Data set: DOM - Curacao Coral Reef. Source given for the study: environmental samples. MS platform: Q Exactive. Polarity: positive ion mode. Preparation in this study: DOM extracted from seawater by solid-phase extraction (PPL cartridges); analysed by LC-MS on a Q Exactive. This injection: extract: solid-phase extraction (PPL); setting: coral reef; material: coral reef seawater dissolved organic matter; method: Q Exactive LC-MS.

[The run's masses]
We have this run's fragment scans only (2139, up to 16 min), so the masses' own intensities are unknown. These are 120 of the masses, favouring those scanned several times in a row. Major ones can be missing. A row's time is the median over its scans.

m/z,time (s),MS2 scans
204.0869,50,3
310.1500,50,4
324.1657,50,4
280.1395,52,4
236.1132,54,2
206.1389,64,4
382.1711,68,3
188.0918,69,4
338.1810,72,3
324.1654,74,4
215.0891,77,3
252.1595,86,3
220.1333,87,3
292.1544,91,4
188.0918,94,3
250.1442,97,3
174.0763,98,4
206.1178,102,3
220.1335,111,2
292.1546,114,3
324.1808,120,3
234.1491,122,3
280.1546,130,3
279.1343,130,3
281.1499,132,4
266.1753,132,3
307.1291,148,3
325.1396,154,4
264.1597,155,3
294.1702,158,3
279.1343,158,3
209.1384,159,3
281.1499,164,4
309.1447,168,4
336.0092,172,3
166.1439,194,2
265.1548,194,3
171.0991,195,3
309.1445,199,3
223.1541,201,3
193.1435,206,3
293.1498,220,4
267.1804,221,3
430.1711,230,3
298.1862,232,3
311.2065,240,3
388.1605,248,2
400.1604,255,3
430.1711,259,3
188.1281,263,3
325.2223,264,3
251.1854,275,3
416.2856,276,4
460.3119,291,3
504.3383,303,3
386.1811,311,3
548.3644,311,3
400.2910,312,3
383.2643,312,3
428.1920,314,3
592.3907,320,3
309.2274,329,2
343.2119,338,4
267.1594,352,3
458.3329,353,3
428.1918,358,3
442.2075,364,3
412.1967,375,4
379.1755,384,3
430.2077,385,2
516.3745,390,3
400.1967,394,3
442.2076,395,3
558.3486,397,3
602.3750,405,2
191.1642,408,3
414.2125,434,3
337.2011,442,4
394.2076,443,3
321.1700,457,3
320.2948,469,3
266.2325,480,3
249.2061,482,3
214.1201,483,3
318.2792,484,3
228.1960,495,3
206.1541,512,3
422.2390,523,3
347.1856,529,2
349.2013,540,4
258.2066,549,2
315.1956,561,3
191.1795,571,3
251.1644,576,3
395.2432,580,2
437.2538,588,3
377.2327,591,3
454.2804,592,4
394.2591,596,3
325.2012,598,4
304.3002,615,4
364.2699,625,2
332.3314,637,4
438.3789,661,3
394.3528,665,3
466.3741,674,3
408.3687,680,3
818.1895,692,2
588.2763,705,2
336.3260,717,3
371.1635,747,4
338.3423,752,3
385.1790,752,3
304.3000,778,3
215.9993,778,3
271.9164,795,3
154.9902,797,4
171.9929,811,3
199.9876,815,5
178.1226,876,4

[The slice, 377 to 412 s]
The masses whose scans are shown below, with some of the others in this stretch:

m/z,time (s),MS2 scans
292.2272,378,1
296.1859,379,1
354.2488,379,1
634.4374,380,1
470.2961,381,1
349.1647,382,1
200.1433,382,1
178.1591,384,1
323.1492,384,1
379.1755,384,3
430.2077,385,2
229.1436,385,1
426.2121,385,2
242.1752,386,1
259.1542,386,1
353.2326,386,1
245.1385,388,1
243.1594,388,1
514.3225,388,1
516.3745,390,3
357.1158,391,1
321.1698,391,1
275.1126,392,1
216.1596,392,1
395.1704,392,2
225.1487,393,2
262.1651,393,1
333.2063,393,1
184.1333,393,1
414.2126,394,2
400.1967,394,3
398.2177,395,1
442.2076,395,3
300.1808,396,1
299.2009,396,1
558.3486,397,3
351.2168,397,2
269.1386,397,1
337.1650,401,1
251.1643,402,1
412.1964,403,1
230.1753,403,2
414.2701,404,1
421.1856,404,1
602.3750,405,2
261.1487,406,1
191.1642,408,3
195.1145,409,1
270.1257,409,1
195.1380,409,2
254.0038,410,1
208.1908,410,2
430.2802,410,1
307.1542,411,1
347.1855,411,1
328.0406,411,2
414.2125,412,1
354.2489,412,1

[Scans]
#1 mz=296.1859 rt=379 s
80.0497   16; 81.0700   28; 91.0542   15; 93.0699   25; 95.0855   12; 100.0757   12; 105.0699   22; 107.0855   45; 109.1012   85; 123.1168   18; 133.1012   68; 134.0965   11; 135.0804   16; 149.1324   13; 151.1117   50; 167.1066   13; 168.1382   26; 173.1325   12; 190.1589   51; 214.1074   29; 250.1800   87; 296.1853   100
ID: Ion formula C16H26NO4+; adduct and structure open.
Peak assignments:
80.0497 C5H6N+
81.0700 C6H9+
91.0542 C7H7+
93.0699 C7H9+
95.0855 C7H11+
100.0757 C5H10NO+
105.0699 C8H9+
107.0855 C8H11+
109.1012 C8H13+
123.1168 C9H15+
133.1012 C10H13+
134.0965 C9H12N+
135.0804 C9H11O+
149.1324 C11H17+
151.1117 C10H15O+
167.1066 C10H15O2+
168.1382 C10H18NO+
173.1325 C13H17+
190.1589 C13H20N+
214.1074 C10H16NO4+
250.1800 C15H24NO2+
296.1853 C16H26NO4+ (precursor)

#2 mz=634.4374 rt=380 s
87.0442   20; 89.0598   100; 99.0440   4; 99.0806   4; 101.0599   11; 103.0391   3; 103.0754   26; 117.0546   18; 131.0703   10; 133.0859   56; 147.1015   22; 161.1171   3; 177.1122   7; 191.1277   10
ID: Likely formula C29H60O13 ([M+NH4]+, ion C29H64NO13+).
Peak assignments:
87.0442 C4H7O2+
89.0598 C4H9O2+
99.0806 C6H11O+
101.0599 C5H9O2+
103.0754 C5H11O2+
117.0546 C5H9O3+
131.0703 C6H11O3+
133.0859 C6H13O3+
147.1015 C7H15O3+
177.1122 C8H17O4+
191.1277 C9H19O4+

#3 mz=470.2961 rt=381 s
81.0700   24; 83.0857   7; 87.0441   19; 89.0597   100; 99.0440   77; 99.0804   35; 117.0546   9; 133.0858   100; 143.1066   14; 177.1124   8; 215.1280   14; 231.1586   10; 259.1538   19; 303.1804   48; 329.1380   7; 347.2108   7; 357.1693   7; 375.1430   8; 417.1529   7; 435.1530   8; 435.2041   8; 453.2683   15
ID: Likely formula C21H40O10 ([M+NH4]+, ion C21H44NO10+).
Peak assignments:
81.0700 C6H9+
83.0857 C6H11+
87.0441 C4H7O2+
89.0597 C4H9O2+
99.0440 C5H7O2+
99.0804 C6H11O+
117.0546 C5H9O3+
133.0858 C6H13O3+
143.1066 C8H15O2+
177.1124 C8H17O4+
215.1280 C11H19O4+
231.1586 C12H23O4+
453.2683 C21H41O10+

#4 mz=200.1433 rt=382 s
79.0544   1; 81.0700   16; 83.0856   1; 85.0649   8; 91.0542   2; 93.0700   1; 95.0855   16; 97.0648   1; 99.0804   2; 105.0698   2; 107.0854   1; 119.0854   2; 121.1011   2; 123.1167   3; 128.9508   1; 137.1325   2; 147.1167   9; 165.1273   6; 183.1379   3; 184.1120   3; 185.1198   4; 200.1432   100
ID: Likely formula C14H17N ([M+H]+, ion C14H18N+).
Peak assignments:
79.0544 C6H7+
81.0700 C6H9+
83.0856 C6H11+
91.0542 C7H7+
93.0700 C7H9+
95.0855 C7H11+
105.0698 C8H9+
107.0854 C8H11+
119.0854 C9H11+
121.1011 C9H13+
123.1167 C9H15+
147.1167 C11H15+
184.1120 C13H14N+
185.1198 C13H15N+•
200.1432 C14H18N+ (precursor)

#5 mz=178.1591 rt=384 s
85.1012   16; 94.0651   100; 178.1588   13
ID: Likely formula C12H19N ([M+H]+, ion C12H20N+).
Peak assignments:
85.1012 C6H13+
94.0651 C6H8N+
178.1588 C12H20N+ (precursor)

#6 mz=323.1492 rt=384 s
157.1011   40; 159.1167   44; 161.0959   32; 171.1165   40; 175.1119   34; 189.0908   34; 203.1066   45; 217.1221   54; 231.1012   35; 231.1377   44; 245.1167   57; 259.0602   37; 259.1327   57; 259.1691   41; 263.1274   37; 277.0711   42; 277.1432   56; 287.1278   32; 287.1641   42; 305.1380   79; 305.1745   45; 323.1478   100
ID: Likely formula C17H22O6 ([M+H]+, ion C17H23O6+).
Peak assignments:
157.1011 C12H13+
159.1167 C12H15+
161.0959 C11H13O+
171.1165 C13H15+
175.1119 C12H15O+
189.0908 C12H13O2+
203.1066 C13H15O2+
217.1221 C14H17O2+
231.1012 C14H15O3+
231.1377 C15H19O2+
245.1167 C15H17O3+
259.1327 C16H19O3+
263.1274 C15H19O4+
277.1432 C16H21O4+
287.1278 C17H19O4+
305.1380 C17H21O5+
323.1478 C17H23O6+ (precursor)

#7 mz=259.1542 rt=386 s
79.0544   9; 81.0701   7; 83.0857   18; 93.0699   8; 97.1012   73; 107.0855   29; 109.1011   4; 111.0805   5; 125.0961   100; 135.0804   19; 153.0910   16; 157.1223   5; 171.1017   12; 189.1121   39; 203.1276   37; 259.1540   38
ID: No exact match. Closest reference: Diethyl 2-methyl-3-oxosuccinate, CCOC(=O)C(=O)C(C)C(=O)OCC ([M+H]+ 203.0914), shifted by +56.0626 (+C4H8). That gives C13H22O5 ([M+H]+). Treat the relationship as a lead only.
Peak assignments:
79.0544 C6H7+
81.0701 C6H9+
83.0857 C6H11+
93.0699 C7H9+
97.1012 C7H13+
107.0855 C8H11+
125.0961 C8H13O+
135.0804 C9H11O+
153.0910 C9H13O2+
157.1223 C9H17O2+
203.1276 C10H19O4+
259.1540 C13H23O5+ (precursor)

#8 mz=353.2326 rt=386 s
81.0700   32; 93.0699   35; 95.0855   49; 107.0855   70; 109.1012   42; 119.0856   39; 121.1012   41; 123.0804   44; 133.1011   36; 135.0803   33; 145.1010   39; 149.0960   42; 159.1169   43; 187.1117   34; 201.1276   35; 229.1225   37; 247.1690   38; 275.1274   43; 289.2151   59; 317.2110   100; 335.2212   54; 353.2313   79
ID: Likely formula C20H32O5 ([M+H]+, ion C20H33O5+).
Peak assignments:
81.0700 C6H9+
93.0699 C7H9+
95.0855 C7H11+
107.0855 C8H11+
109.1012 C8H13+
119.0856 C9H11+
121.1012 C9H13+
123.0804 C8H11O+
133.1011 C10H13+
135.0803 C9H11O+
145.1010 C11H13+
149.0960 C10H13O+
159.1169 C12H15+
187.1117 C13H15O+
247.1690 C16H23O2+
317.2110 C20H29O3+
335.2212 C20H31O4+
353.2313 C20H33O5+ (precursor)

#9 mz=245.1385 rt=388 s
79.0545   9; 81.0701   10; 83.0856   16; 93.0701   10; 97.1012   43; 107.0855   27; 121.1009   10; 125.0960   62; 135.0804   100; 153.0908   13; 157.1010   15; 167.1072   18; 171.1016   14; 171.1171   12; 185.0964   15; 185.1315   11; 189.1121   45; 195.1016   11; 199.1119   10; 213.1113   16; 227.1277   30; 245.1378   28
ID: Ion formula C12H21O5+; adduct and structure open.
Peak assignments:
79.0545 C6H7+
81.0701 C6H9+
83.0856 C6H11+
93.0701 C7H9+
97.1012 C7H13+
107.0855 C8H11+
121.1009 C9H13+
125.0960 C8H13O+
135.0804 C9H11O+
153.0908 C9H13O2+
167.1072 C10H15O2+
171.1016 C9H15O3+
189.1121 C9H17O4+
195.1016 C11H15O3+
213.1113 C11H17O4+
227.1277 C12H19O4+
245.1378 C12H21O5+ (precursor)

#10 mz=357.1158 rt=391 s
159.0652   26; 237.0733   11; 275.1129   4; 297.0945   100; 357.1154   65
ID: Likely formula C14H22O9 ([M+Na]+, ion C14H22NaO9+).
Ranked candidates for C14H22O9 [M+Na]+:
[2-acetyloxy-3-(2,3-diacetyloxypropoxy)propyl] acetate, CC(=O)OCC(COCC(COC(C)=O)OC(C)=O)OC(C)=O, p=0.43
CC(=O)OCC(COC(C)=O)OCC(COC(C)=O)OC(C)=O, p=0.13
CC(=O)OCC(COC(C)=O)OC(COC(C)=O)COC(C)=O, p=0.09
other, p=0.35
Peak assignments:
159.0652 C7H11O4+
237.0733 C10H14NaO5+
297.0945 C12H18NaO7+
357.1154 C14H22NaO9+ (precursor)

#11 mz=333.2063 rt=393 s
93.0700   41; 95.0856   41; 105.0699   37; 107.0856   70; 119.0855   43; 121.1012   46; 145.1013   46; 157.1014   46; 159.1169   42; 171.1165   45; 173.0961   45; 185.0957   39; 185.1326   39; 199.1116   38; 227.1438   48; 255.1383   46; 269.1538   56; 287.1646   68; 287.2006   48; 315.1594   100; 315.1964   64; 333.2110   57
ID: Ion formula C20H29O4+; adduct and structure open.
Peak assignments:
93.0700 C7H9+
95.0856 C7H11+
105.0699 C8H9+
107.0856 C8H11+
119.0855 C9H11+
121.1012 C9H13+
145.1013 C11H13+
157.1014 C12H13+
159.1169 C12H15+
171.1165 C13H15+
173.0961 C12H13O+
185.0957 C13H13O+
185.1326 C14H17+
199.1116 C14H15O+
227.1438 C16H19O+
255.1383 C17H19O2+
269.1538 C18H21O2+
287.1646 C18H23O3+
287.2006 C19H27O2+
315.1964 C20H27O3+

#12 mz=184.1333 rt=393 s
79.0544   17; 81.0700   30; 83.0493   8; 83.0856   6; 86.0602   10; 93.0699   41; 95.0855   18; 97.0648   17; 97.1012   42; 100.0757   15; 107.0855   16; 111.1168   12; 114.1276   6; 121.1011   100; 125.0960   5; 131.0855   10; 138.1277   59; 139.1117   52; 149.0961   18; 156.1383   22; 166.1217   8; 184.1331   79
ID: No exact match. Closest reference: Sebacic acid, O=C(O)CCCCCCCCC(=O)O ([M+H-H2O]+ 185.1172), shifted by -0.9840 (+HN -O). That gives C10H18NO2+. The formula is firmer than the structure.
Peak assignments:
79.0544 C6H7+
81.0700 C6H9+
83.0493 C5H7O+
93.0699 C7H9+
95.0855 C7H11+
97.0648 C6H9O+
97.1012 C7H13+
107.0855 C8H11+
111.1168 C8H15+
121.1011 C9H13+
131.0855 C10H11+
138.1277 C9H16N+
139.1117 C9H15O+
149.0961 C10H13O+
156.1383 C9H18NO+
166.1217 C10H16NO+
184.1331 C10H18NO2+ (precursor)

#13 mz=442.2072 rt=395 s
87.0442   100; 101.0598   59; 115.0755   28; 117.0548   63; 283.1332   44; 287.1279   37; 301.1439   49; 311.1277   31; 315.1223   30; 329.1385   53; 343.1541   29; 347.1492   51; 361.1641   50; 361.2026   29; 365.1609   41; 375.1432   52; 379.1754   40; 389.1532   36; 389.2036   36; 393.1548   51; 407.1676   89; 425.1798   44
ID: Ion formula C21H32NO9+; adduct and structure open.
Peak assignments:
87.0442 C4H7O2+
101.0598 C5H9O2+
115.0755 C6H11O2+
117.0548 C5H9O3+
283.1332 C18H19O3+
301.1439 C18H21O4+
311.1277 C19H19O4+
315.1223 C18H19O5+
329.1385 C19H21O5+
343.1541 C20H23O5+
347.1492 C19H23O6+
361.1641 C20H25O6+
365.1609 C19H25O7+
375.1432 C20H23O7+
379.1754 C20H27O7+
389.2036 C18H31NO8+•
393.1548 C20H25O8+
425.1798 C21H29O9+

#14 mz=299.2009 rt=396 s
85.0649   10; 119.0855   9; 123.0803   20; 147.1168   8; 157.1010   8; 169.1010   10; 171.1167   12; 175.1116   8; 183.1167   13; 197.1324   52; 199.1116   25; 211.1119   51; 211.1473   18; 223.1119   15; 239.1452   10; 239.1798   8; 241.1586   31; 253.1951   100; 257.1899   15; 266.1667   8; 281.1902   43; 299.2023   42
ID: Ion formula C20H27O2+; adduct and structure open.
Peak assignments:
85.0649 C5H9O+
119.0855 C9H11+
123.0803 C8H11O+
147.1168 C11H15+
157.1010 C12H13+
169.1010 C13H13+
171.1167 C13H15+
175.1116 C12H15O+
183.1167 C14H15+
197.1324 C15H17+
199.1116 C14H15O+
211.1119 C15H15O+
211.1473 C16H19+
239.1798 C18H23+
241.1586 C17H21O+
253.1951 C19H25+
257.1899 C18H25O+
281.1902 C20H25O+
299.2023 C20H27O2+ (precursor)

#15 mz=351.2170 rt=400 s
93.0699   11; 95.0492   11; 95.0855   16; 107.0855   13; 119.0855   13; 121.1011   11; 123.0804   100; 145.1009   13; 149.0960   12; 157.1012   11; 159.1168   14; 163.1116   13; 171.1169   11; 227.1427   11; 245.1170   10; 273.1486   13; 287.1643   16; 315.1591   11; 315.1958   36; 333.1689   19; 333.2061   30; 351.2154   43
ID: Ion formula C20H31O5+; adduct and structure open.
Peak assignments:
93.0699 C7H9+
95.0492 C6H7O+
95.0855 C7H11+
107.0855 C8H11+
119.0855 C9H11+
121.1011 C9H13+
123.0804 C8H11O+
145.1009 C11H13+
149.0960 C10H13O+
157.1012 C12H13+
159.1168 C12H15+
163.1116 C11H15O+
171.1169 C13H15+
273.1486 C17H21O3+
287.1643 C18H23O3+
315.1958 C20H27O3+
333.2061 C20H29O4+
351.2154 C20H31O5+ (precursor)

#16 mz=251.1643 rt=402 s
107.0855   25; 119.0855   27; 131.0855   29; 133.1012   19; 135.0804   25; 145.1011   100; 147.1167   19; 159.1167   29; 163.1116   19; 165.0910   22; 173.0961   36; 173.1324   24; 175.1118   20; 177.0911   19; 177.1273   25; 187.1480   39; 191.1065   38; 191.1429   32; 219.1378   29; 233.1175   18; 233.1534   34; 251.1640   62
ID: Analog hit: artemisinin | CC1CCC2C(C)C(=O)OC3OC4(C)CCC1C32OO4 | [M+H-H2O]+ | delta -13.9793 | +H2 -O. That gives C15H23O3+. Reads as a carbonyl reduced to CH2. The link is tentative.
Peak assignments:
107.0855 C8H11+
119.0855 C9H11+
131.0855 C10H11+
133.1012 C10H13+
135.0804 C9H11O+
145.1011 C11H13+
147.1167 C11H15+
159.1167 C12H15+
163.1116 C11H15O+
173.0961 C12H13O+
173.1324 C13H17+
175.1118 C12H15O+
177.0911 C11H13O2+
177.1273 C12H17O+
187.1480 C14H19+
191.1065 C12H15O2+
191.1429 C13H19O+
219.1378 C14H19O2+
233.1534 C15H21O2+
251.1640 C15H23O3+ (precursor)

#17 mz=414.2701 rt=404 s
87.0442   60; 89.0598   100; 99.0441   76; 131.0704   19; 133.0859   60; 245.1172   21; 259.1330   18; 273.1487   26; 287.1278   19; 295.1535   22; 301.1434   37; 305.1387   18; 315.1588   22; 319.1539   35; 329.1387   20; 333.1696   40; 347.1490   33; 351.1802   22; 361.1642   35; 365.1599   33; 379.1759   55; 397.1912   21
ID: Ion formula probably C18H40NO9+. Much of the strong signal is not assigned to this ion.

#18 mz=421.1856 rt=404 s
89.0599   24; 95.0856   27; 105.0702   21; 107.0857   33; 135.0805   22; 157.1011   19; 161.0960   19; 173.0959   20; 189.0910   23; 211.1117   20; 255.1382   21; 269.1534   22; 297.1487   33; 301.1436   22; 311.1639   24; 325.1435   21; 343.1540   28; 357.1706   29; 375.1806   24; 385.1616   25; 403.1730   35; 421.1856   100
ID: Likely formula C22H28O8 ([M+H]+, ion C22H29O8+).
Peak assignments:
89.0599 C4H9O2+
95.0856 C7H11+
105.0702 C8H9+
107.0857 C8H11+
135.0805 C9H11O+
157.1011 C12H13+
161.0960 C11H13O+
173.0959 C12H13O+
189.0910 C12H13O2+
211.1117 C15H15O+
255.1382 C17H19O2+
269.1534 C18H21O2+
297.1487 C19H21O3+
301.1436 C18H21O4+
311.1639 C20H23O3+
325.1435 C20H21O4+
343.1540 C20H23O5+
357.1706 C21H25O5+
375.1806 C21H27O6+
421.1856 C22H29O8+ (precursor)

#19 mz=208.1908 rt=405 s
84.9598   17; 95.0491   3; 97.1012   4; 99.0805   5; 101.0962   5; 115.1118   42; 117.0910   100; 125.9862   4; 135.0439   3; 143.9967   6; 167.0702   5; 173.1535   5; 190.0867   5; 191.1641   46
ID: Likely formula C10H22O3 ([M+NH4]+, ion C10H26NO3+). Much of the strong signal is not assigned to this ion.

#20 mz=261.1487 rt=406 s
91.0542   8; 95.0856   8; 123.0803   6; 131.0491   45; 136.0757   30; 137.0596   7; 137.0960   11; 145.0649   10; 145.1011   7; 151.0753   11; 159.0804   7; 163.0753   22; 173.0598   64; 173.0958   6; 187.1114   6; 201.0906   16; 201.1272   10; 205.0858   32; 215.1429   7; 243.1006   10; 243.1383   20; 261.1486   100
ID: Ion formula C16H21O3+; adduct and structure open.
Peak assignments:
91.0542 C7H7+
95.0856 C7H11+
123.0803 C8H11O+
131.0491 C9H7O+
137.0596 C8H9O2+
137.0960 C9H13O+
145.0649 C10H9O+
145.1011 C11H13+
151.0753 C9H11O2+
159.0804 C11H11O+
163.0753 C10H11O2+
173.0598 C11H9O2+
173.0958 C12H13O+
187.1114 C13H15O+
201.0906 C13H13O2+
201.1272 C14H17O+
205.0858 C12H13O3+
215.1429 C15H19O+
243.1383 C16H19O2+
261.1486 C16H21O3+ (precursor)

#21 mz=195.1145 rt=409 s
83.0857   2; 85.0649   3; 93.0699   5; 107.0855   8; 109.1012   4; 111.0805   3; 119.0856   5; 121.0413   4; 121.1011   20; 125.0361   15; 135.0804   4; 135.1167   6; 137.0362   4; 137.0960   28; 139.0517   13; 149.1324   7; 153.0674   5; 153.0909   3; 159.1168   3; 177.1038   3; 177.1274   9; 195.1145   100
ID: Ion formula C8H20O3P+; adduct and structure open.

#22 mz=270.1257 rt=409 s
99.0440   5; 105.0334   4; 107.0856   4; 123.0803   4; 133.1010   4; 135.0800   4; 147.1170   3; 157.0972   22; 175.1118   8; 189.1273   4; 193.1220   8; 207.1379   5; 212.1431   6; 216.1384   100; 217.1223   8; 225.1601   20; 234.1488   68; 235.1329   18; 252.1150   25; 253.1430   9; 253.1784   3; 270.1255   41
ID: Likely formula C14H20ClNO2 ([M+H]+, ion C14H21ClNO2+).
Peak assignments:
99.0440 C5H7O2+
105.0334 C7H5O+
107.0856 C8H11+
135.0800 C9H11O+
175.1118 C12H15O+
193.1220 C12H17O2+
207.1379 C13H19O2+
216.1384 C14H18NO+
234.1488 C14H20NO2+
252.1150 C14H19ClNO+
270.1255 C14H21ClNO2+ (precursor)

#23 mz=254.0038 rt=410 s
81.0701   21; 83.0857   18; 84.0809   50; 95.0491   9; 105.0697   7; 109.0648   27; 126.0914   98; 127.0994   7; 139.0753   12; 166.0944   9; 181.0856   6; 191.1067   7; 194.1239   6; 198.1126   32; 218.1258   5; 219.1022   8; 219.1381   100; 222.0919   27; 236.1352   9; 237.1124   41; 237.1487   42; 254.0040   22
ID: No confident match or formula.

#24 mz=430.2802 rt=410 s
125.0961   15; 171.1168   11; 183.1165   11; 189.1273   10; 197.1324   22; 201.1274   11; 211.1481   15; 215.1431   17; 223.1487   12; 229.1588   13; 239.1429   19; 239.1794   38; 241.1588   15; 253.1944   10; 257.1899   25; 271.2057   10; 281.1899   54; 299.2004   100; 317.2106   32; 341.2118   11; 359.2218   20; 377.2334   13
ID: Likely formula C22H36O7 ([M+NH4]+, ion C22H40NO7+).
Peak assignments:
125.0961 C8H13O+
171.1168 C13H15+
183.1165 C14H15+
189.1273 C13H17O+
197.1324 C15H17+
201.1274 C14H17O+
211.1481 C16H19+
215.1431 C15H19O+
223.1487 C17H19+
229.1588 C16H21O+
253.1944 C19H25+
271.2057 C19H27O+
281.1899 C20H25O+
299.2004 C20H27O2+
317.2106 C20H29O3+
341.2118 C22H29O3+
359.2218 C22H31O4+
377.2334 C22H33O5+

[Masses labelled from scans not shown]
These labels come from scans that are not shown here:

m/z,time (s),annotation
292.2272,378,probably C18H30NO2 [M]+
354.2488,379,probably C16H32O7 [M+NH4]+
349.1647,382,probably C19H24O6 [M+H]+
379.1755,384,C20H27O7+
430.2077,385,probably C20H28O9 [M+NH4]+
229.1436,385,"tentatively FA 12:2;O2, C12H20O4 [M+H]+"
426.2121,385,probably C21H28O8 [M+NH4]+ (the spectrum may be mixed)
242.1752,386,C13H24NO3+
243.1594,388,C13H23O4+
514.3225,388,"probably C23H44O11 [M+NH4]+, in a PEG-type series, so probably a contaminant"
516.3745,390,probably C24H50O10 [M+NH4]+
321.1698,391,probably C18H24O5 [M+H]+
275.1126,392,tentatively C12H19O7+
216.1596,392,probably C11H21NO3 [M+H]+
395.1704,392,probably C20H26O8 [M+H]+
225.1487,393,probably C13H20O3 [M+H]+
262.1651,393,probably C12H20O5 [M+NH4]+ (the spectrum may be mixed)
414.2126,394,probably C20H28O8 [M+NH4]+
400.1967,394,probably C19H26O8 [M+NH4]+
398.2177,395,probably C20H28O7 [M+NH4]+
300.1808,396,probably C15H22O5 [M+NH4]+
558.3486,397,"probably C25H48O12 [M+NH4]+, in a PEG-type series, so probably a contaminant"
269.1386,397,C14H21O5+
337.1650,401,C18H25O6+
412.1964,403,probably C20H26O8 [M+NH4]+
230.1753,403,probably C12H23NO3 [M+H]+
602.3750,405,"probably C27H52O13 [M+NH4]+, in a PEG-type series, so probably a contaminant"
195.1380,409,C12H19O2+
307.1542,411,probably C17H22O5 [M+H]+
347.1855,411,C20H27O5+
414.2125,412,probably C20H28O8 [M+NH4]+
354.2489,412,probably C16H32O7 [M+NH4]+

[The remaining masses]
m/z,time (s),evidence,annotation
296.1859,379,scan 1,C16H26NO4+
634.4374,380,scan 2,probably C29H60O13 [M+NH4]+
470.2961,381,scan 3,"probably C21H40O10 [M+NH4]+, in a PEG-type series, so probably a contaminant"
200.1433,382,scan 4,probably C14H17N [M+H]+
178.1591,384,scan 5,probably C12H19N [M+H]+
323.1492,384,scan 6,probably C17H22O6 [M+H]+
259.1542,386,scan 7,probably C13H22O5 [M+H]+
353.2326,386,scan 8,probably C20H32O5 [M+H]+
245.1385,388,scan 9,C12H21O5+
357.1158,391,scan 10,probably C14H22O9 [M+Na]+
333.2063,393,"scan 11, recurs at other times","C20H29O4+ (perhaps background, or a peak's tail)"
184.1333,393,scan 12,C10H18NO2+
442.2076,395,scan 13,C21H32NO9+
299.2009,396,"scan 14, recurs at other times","C20H27O2+ (perhaps background, or a peak's tail)"
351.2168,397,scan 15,C20H31O5+
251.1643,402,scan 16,C15H23O3+
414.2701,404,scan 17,tentatively C18H40NO9+ (the spectrum may be mixed)
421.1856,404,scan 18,probably C22H28O8 [M+H]+
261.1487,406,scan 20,C16H21O3+
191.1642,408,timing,probably [M+H]+ of the molecule that gives 208.1908 (C10H22O3)
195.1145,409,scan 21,probably C8H20O3P+
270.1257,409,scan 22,probably C14H20ClNO2 [M+H]+
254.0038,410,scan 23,unknown
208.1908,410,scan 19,probably C10H22O3 [M+NH4]+ (the spectrum may be mixed)
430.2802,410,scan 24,probably C22H36O7 [M+NH4]+
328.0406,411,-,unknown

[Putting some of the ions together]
- At 410 s, 2 masses probably come from one molecule, C10H22O3: 208.1908 [M+NH4]+ and 191.1642 [M+H]+.